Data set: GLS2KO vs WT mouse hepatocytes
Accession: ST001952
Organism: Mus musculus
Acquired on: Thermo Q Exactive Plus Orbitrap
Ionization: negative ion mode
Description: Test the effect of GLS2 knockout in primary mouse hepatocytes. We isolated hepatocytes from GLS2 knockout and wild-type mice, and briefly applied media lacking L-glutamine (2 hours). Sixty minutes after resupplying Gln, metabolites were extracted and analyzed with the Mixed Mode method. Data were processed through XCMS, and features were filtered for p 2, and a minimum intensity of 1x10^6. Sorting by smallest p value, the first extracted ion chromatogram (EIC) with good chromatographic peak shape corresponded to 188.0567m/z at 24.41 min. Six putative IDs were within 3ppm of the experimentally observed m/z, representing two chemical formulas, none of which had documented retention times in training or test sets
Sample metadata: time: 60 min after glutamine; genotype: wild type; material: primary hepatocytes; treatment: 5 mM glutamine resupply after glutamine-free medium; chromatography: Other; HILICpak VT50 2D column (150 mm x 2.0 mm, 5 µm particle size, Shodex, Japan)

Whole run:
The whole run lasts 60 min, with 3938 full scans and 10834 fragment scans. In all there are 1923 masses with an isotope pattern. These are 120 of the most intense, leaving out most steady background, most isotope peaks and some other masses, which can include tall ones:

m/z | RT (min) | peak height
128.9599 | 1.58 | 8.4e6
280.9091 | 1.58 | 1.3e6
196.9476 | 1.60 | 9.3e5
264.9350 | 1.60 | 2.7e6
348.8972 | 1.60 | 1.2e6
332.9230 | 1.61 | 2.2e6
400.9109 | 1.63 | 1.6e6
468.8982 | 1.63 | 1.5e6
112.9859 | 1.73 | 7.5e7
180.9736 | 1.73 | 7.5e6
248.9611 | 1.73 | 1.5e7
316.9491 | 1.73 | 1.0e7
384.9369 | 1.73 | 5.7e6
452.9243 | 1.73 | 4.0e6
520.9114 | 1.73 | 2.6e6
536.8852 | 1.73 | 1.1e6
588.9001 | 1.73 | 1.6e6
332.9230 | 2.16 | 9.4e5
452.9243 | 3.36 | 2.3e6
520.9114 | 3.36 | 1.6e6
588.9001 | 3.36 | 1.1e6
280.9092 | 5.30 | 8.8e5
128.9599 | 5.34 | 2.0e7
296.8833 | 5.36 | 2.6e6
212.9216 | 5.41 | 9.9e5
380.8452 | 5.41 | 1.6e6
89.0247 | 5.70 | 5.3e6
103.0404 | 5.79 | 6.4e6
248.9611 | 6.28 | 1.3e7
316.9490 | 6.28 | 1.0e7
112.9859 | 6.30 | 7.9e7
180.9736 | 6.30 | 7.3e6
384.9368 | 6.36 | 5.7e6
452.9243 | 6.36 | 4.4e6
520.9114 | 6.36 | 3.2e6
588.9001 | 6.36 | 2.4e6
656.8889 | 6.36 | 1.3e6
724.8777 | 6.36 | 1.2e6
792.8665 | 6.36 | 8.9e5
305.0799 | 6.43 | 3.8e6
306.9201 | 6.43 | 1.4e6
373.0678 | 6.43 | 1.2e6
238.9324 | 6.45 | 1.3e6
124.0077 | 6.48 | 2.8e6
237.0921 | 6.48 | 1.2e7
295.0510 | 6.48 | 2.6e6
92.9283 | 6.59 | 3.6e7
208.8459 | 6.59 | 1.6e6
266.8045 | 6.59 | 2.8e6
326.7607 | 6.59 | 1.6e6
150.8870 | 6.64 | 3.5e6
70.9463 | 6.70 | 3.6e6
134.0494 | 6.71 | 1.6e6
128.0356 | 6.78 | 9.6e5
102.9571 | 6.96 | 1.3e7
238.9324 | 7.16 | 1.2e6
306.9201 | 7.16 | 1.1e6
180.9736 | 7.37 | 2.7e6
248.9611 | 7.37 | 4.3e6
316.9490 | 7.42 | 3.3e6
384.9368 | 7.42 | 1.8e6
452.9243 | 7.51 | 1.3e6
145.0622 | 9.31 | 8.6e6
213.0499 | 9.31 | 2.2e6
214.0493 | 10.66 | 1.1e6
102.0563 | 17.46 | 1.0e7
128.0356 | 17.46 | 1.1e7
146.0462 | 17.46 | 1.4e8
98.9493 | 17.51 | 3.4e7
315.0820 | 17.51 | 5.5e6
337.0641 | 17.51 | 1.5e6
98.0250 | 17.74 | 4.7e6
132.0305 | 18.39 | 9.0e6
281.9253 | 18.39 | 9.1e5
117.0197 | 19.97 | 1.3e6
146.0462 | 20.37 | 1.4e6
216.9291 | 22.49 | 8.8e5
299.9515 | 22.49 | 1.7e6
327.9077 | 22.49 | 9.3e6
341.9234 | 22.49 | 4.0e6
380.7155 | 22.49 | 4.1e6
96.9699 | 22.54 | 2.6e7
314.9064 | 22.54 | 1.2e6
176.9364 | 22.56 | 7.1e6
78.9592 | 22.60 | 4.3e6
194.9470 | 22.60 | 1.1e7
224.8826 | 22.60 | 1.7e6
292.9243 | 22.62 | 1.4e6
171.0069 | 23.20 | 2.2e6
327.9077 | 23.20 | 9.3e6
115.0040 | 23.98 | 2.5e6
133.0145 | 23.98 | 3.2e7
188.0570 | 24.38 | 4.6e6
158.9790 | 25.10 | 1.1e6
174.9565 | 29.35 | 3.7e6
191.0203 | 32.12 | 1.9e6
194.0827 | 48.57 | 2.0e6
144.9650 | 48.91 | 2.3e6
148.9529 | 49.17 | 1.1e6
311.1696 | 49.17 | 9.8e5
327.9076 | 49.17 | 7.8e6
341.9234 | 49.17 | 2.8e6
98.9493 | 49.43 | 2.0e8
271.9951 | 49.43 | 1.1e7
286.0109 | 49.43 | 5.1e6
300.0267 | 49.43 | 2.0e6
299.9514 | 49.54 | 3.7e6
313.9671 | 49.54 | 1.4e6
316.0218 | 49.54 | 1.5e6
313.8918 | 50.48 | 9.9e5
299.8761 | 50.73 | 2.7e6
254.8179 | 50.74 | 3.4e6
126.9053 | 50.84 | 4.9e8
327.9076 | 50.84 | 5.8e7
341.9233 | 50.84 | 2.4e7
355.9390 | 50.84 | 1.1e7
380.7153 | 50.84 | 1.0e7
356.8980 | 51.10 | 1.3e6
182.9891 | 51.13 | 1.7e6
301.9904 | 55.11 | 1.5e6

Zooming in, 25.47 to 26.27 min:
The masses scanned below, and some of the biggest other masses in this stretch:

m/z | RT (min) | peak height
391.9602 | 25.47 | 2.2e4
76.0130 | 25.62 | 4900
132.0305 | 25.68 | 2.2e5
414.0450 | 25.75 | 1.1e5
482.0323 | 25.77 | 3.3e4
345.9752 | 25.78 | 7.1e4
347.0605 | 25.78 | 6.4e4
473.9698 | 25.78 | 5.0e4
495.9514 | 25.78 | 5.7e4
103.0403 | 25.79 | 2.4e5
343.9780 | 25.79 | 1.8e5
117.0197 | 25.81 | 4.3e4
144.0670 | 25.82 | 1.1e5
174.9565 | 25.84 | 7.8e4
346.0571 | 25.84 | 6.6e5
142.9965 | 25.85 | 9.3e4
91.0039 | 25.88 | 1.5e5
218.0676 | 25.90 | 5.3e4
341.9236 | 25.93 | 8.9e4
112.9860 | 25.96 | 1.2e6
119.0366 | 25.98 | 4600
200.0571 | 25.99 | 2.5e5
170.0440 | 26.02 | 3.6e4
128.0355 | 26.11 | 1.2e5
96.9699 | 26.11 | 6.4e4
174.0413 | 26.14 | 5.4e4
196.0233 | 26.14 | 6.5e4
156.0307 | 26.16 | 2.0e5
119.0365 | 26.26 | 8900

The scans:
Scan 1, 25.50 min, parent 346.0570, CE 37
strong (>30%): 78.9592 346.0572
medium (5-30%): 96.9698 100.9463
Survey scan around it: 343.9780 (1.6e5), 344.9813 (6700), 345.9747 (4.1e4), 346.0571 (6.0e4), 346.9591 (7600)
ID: [M-H]- of C10H14N5O7P, probably adenosine 5'-monophosphate, Nc1ncnc2c1ncn2C1OC(COP(=O)(O)O)C(O)C1O. Class: Purine nucleotides.
Ranked candidates for C10H14N5O7P [M-H]-:
adenosine 5'-monophosphate, Nc1ncnc2c1ncn2C1OC(COP(=O)(O)O)C(O)C1O (84%)
none of these (16%)
Annotated peaks:
78.9592: O3P- metaphosphate
96.9698: H2O4P- dihydrogen phosphate
346.0572: C10H13N5O7P- (precursor)

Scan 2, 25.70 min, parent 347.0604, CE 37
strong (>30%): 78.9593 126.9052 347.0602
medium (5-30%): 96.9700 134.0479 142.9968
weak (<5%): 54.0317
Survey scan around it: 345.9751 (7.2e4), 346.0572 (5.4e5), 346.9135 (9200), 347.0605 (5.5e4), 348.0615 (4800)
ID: Likely inorganic or metal-containing ion.

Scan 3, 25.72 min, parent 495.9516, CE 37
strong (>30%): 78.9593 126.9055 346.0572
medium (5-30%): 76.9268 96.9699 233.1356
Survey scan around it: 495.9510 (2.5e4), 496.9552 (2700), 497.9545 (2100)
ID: Likely inorganic or metal-containing ion.

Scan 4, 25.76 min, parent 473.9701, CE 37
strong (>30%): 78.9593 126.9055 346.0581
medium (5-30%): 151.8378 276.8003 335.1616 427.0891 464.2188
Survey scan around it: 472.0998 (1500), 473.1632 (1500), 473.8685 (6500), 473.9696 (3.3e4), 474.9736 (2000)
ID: Likely inorganic or metal-containing ion.

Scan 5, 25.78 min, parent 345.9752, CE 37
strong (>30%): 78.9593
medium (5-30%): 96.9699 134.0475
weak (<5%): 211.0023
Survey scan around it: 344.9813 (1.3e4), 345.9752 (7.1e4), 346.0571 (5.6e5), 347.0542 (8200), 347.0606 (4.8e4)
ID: Likely inorganic or metal-containing ion. The spectrum may be mixed.

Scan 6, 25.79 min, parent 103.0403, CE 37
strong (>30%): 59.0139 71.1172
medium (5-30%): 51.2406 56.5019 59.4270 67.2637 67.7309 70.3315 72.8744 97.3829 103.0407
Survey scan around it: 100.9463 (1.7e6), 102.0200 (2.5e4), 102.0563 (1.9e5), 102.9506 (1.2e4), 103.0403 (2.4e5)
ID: Composition C4H7O3-; not identified further. This scan alone may not settle the call.
Annotated peaks:
59.0139: C2H3O2- (loss of C2H4O)
103.0407: C4H7O3- (precursor)

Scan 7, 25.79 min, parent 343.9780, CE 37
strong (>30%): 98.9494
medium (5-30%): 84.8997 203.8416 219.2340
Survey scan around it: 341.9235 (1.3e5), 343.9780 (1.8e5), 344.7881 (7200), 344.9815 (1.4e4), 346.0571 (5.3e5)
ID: Likely inorganic or metal-containing ion.

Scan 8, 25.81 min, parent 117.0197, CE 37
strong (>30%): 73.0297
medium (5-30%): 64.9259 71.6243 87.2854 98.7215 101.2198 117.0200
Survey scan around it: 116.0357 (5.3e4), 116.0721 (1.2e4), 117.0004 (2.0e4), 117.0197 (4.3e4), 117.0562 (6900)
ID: Composition C4H5O4-; not identified further. This scan alone may not settle the call.
Annotated peaks:
73.0297: C3H5O2- (loss of CO2)
117.0200: C4H5O4- (precursor)

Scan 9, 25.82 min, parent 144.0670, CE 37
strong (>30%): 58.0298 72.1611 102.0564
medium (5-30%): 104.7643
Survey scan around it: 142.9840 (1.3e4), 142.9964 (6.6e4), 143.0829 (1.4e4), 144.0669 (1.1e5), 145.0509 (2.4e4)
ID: [M-H]- of C6H11NO3; best candidate, uncertain: 4-acetamidobutanoate, CC(=O)NCCCC(=O)O. Class: Carboxylic acids and derivatives.
Ranked candidates for C6H11NO3 [M-H]-:
4-acetamidobutanoate, CC(=O)NCCCC(=O)O (69%)
2-acetamidobutanoic acid, CCC(NC(C)=O)C(=O)O (3%)
3-acetamidobutanoic acid, CC(=O)NC(C)CC(=O)O (3%)
none of these (25%)
Annotated peaks:
58.0298: C2H4NO- (loss of C4H6O2)
102.0564: C4H8NO2- (loss of C2H2O)

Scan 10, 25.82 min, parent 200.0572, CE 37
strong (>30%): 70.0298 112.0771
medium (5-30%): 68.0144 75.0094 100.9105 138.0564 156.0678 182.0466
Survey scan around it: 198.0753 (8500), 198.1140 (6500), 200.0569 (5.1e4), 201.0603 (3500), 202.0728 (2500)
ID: C8H10NO5-; most likely C8H11NO5 as [M-H]-. No structure assigned. Class: Carboxylic acids and derivatives.
Ranked candidates for C8H11NO5 [M-H]-:
2-(prop-2-enoylamino)pentanedioic acid, C=CC(=O)NC(CCC(=O)O)C(=O)O (35%)
4-(3-carboxypropylamino)-4-oxobut-2-enoic acid, O=C(O)C=CC(=O)NCCCC(=O)O (4%)
none of these (61%)
Annotated peaks:
68.0144: C3H2NO-
70.0298: C3H4NO-
75.0094: C2H3O3-
112.0771: C6H10NO- (loss of C2O4)
138.0564: C7H8NO2- (loss of CH2O3)
156.0678: C7H10NO3- (loss of CO2)
182.0466: C8H8NO4- (loss of H2O)

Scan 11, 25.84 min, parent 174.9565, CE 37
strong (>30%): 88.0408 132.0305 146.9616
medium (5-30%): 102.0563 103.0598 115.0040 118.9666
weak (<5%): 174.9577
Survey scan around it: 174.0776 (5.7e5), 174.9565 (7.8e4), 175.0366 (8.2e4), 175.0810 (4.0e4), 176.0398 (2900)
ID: Likely inorganic or metal-containing ion. This scan alone may not settle the call. The spectrum may be mixed.

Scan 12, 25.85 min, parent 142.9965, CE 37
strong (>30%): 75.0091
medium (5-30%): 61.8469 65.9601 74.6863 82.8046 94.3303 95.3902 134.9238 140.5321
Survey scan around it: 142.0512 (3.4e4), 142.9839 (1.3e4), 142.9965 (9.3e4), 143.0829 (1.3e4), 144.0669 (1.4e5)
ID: Tentative composition C3H4NaO5-. This ion alone may not settle the call.
Annotated peaks:
75.0091: C2H3O3- (loss of CHNaO2)

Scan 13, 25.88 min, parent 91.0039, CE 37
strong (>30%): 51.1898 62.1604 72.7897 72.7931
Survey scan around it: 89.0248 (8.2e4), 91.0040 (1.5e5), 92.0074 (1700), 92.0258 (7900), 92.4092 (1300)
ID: Tentative composition C2H3O4-. This ion alone may not settle the call. Some main peaks are unassigned, so the spectrum may be mixed.

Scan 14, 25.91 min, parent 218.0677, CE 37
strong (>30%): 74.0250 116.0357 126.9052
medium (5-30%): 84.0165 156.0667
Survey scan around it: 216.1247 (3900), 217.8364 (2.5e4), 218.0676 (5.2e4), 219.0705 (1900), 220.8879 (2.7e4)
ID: C8H12NO6-; most likely C8H13NO6 as [M-H]-. No structure assigned. Class: Carboxylic acids and derivatives.
Ranked candidates for C8H13NO6 [M-H]-:
CC(O)(CC(=O)O)CC(=O)NCC(=O)O (13%)
none of these (87%)
Annotated peaks:
74.0250: C2H4NO2-
116.0357: C4H6NO3-
156.0667: C7H10NO3- (loss of CH2O3)

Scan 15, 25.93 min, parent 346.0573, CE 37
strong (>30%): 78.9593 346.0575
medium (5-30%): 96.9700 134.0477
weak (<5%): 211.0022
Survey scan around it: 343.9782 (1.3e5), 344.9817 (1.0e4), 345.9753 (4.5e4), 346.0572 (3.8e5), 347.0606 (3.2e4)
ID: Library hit: adenosine 5'-monophosphate; C10H14N5O7P; [M-H]-; C1(COP(=O)(O)O)OC(n2cnc3c(N)ncnc32)C(O)C1O. Ambiguous: 3'-AMP (Nc1ncnc2c1ncn2C1OC(CO)C(OP(=O)(O)O)C1O) fits too.
Annotated peaks:
78.9593: O3P-
96.9700: H2O4P-
134.0477: C5H4N5-
211.0022: C5H8O7P-
346.0575: C10H13N5O7P- (precursor)

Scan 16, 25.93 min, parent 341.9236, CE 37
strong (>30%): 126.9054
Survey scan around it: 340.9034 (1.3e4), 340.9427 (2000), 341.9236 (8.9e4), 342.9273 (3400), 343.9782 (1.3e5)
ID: Likely inorganic or metal-containing ion.

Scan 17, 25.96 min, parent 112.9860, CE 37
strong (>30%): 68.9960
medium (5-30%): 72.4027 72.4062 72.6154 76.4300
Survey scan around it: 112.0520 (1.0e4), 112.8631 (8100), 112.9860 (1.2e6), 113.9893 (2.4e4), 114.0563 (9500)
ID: C2F3O2-; most likely C2HF3O2 as [M-H]-. No structure assigned. Class: Carboxylic acids and derivatives. This scan alone may not settle the call.
Ranked candidates for C2HF3O2 [M-H]-:
Trifluoroacetic acid, O=C(O)C(F)(F)F (44%)
2,2-difluoro-2-hydroxyacetyl fluoride, O=C(F)C(O)(F)F (14%)
fluoro 2,2-difluoroacetate, O=C(OF)C(F)F (3%)
none of these (39%)
Annotated peaks:
68.9960: CF3- (loss of CO2)

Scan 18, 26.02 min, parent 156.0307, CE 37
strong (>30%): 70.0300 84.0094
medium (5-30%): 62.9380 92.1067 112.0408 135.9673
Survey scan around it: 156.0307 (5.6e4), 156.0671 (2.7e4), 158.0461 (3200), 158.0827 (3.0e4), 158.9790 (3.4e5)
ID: C6H6NO4-; most likely C6H7NO4 as [M-H]-. No structure assigned.
Ranked candidates for C6H7NO4 [M-H]-:
3-(5-oxo-2H-1,2-oxazol-3-yl)propanoic acid, O=C(O)CCc1cc(=O)o[nH]1 (15%)
2-(2,5-dioxopyrrolidin-1-yl)acetic acid, O=C(O)CN1C(=O)CCC1=O (5%)
none of these (80%)
Annotated peaks:
70.0300: C3H4NO- (loss of C3H2O3)
84.0094: C3H2NO2- (loss of C3H4O2)
112.0408: C5H6NO2- (loss of CO2)

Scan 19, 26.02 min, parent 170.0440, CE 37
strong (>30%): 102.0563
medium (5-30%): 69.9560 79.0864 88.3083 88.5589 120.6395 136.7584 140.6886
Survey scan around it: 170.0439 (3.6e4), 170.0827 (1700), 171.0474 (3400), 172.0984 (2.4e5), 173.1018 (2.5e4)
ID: Tentative composition C5H9NNaO4-. This ion alone may not settle the call.
Annotated peaks:
102.0563: C4H8NO2- (loss of CHNaO2)

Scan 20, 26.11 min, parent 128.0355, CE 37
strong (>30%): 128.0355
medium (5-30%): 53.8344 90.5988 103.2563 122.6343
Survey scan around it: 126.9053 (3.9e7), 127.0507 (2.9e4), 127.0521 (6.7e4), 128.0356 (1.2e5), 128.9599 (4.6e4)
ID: Tentative composition C5H6NO3-. This ion alone may not settle the call.

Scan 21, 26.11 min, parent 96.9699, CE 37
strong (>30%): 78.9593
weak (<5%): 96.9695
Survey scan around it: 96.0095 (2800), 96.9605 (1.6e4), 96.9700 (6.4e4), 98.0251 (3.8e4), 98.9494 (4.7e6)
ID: Tentative composition CH2ClO3-. This scan alone may not settle the call.
Annotated peaks:
78.9593: CClO2- (loss of H2O)
96.9695: CH2ClO3- (precursor)

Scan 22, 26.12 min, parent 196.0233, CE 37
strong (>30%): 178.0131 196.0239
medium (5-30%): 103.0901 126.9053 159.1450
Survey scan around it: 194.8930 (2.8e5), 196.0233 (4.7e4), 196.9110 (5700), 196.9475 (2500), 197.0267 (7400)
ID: C6H7NNaO5-; most likely C6H9NO5 as [M+Na-2H]-. No structure assigned. This ion alone may not settle the call.
Annotated peaks:
178.0131: C6H5NNaO4- (loss of H2O)
196.0239: C6H7NNaO5- (precursor)

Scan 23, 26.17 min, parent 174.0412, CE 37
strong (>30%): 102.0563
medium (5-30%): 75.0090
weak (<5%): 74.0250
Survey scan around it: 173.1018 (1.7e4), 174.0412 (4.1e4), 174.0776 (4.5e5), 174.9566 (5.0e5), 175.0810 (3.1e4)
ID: Comes out with scan 22, and the two masses fit one molecule, C6H9NO5, as [M+Na-2H]- there and [M-H]- here. That would make the ion C6H8NO5-.
Annotated peaks:
74.0250: C2H4NO2-
75.0090: C2H3O3- (loss of C4H5NO2)
102.0563: C4H8NO2- (loss of C2O3)

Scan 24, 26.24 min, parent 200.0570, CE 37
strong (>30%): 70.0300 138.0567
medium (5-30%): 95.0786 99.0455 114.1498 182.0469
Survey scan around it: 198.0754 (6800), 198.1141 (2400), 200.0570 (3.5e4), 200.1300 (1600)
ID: Composition C8H10NO5-; not identified further.
Annotated peaks:
70.0300: C3H4NO-
99.0455: C5H7O2-
138.0567: C7H8NO2- (loss of CH2O3)
182.0469: C8H8NO4- (loss of H2O)

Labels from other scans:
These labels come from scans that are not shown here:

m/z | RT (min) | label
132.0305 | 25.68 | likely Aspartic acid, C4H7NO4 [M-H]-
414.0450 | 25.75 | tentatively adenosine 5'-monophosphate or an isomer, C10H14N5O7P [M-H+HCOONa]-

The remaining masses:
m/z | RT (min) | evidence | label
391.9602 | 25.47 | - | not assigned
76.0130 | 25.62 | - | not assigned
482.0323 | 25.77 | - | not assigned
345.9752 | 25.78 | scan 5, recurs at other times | probably an inorganic or metal-containing ion (perhaps background, or a peak's tail)
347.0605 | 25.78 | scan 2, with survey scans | probably an isotope peak of 346.0571
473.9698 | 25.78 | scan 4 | probably an inorganic or metal-containing ion
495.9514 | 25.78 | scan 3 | probably an inorganic or metal-containing ion
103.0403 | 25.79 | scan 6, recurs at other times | probably C4H7O3- (perhaps background, or a peak's tail)
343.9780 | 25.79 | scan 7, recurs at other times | probably an inorganic or metal-containing ion (perhaps background, or a peak's tail)
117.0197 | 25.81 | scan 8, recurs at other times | probably C4H5O4- (perhaps background, or a peak's tail)
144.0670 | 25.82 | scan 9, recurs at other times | tentatively 4-acetamidobutanoate, C6H11NO3 [M-H]- (perhaps background, or a peak's tail)
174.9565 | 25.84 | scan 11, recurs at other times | probably an inorganic or metal-containing ion (perhaps background, or a peak's tail)
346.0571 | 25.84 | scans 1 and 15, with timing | probably [M-H]- of the molecule that gives 414.0450 (tentatively adenosine 5'-monophosphate or an isomer)
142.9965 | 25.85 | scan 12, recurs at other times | tentatively C3H4NaO5- (perhaps background, or a peak's tail)
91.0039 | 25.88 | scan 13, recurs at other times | tentatively C2H3O4- (the spectrum may be mixed) (perhaps background, or a peak's tail)
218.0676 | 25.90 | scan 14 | probably C8H13NO6 [M-H]-
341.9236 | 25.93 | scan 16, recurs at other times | probably an inorganic or metal-containing ion (perhaps background, or a peak's tail)
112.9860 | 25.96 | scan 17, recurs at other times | probably C2HF3O2 [M-H]- (perhaps background, or a peak's tail)
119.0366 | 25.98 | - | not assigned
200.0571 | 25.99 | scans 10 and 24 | probably C8H11NO5 [M-H]-
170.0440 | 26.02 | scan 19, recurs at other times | tentatively C5H9NNaO4- (perhaps background, or a peak's tail)
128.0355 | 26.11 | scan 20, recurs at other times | tentatively C5H6NO3- (perhaps background, or a peak's tail)
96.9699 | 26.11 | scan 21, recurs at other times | tentatively CH2ClO3- (perhaps background, or a peak's tail)
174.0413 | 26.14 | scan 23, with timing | probably [M-H]- of the molecule that gives 196.0233 (C6H9NO5)
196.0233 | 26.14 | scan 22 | probably C6H9NO5 [M+Na-2H]-
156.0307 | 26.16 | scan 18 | probably C6H7NO4 [M-H]-
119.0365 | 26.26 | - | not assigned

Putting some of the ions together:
- At 25.75 min, 2 masses probably come from one molecule, tentatively adenosine 5'-monophosphate or an isomer (C10H14N5O7P): 414.0450 [M-H+HCOONa]- and 346.0571 [M-H]-.
- At 26.14 min, 2 masses probably come from one molecule, C6H9NO5: 196.0233 [M+Na-2H]- and 174.0413 [M-H]-.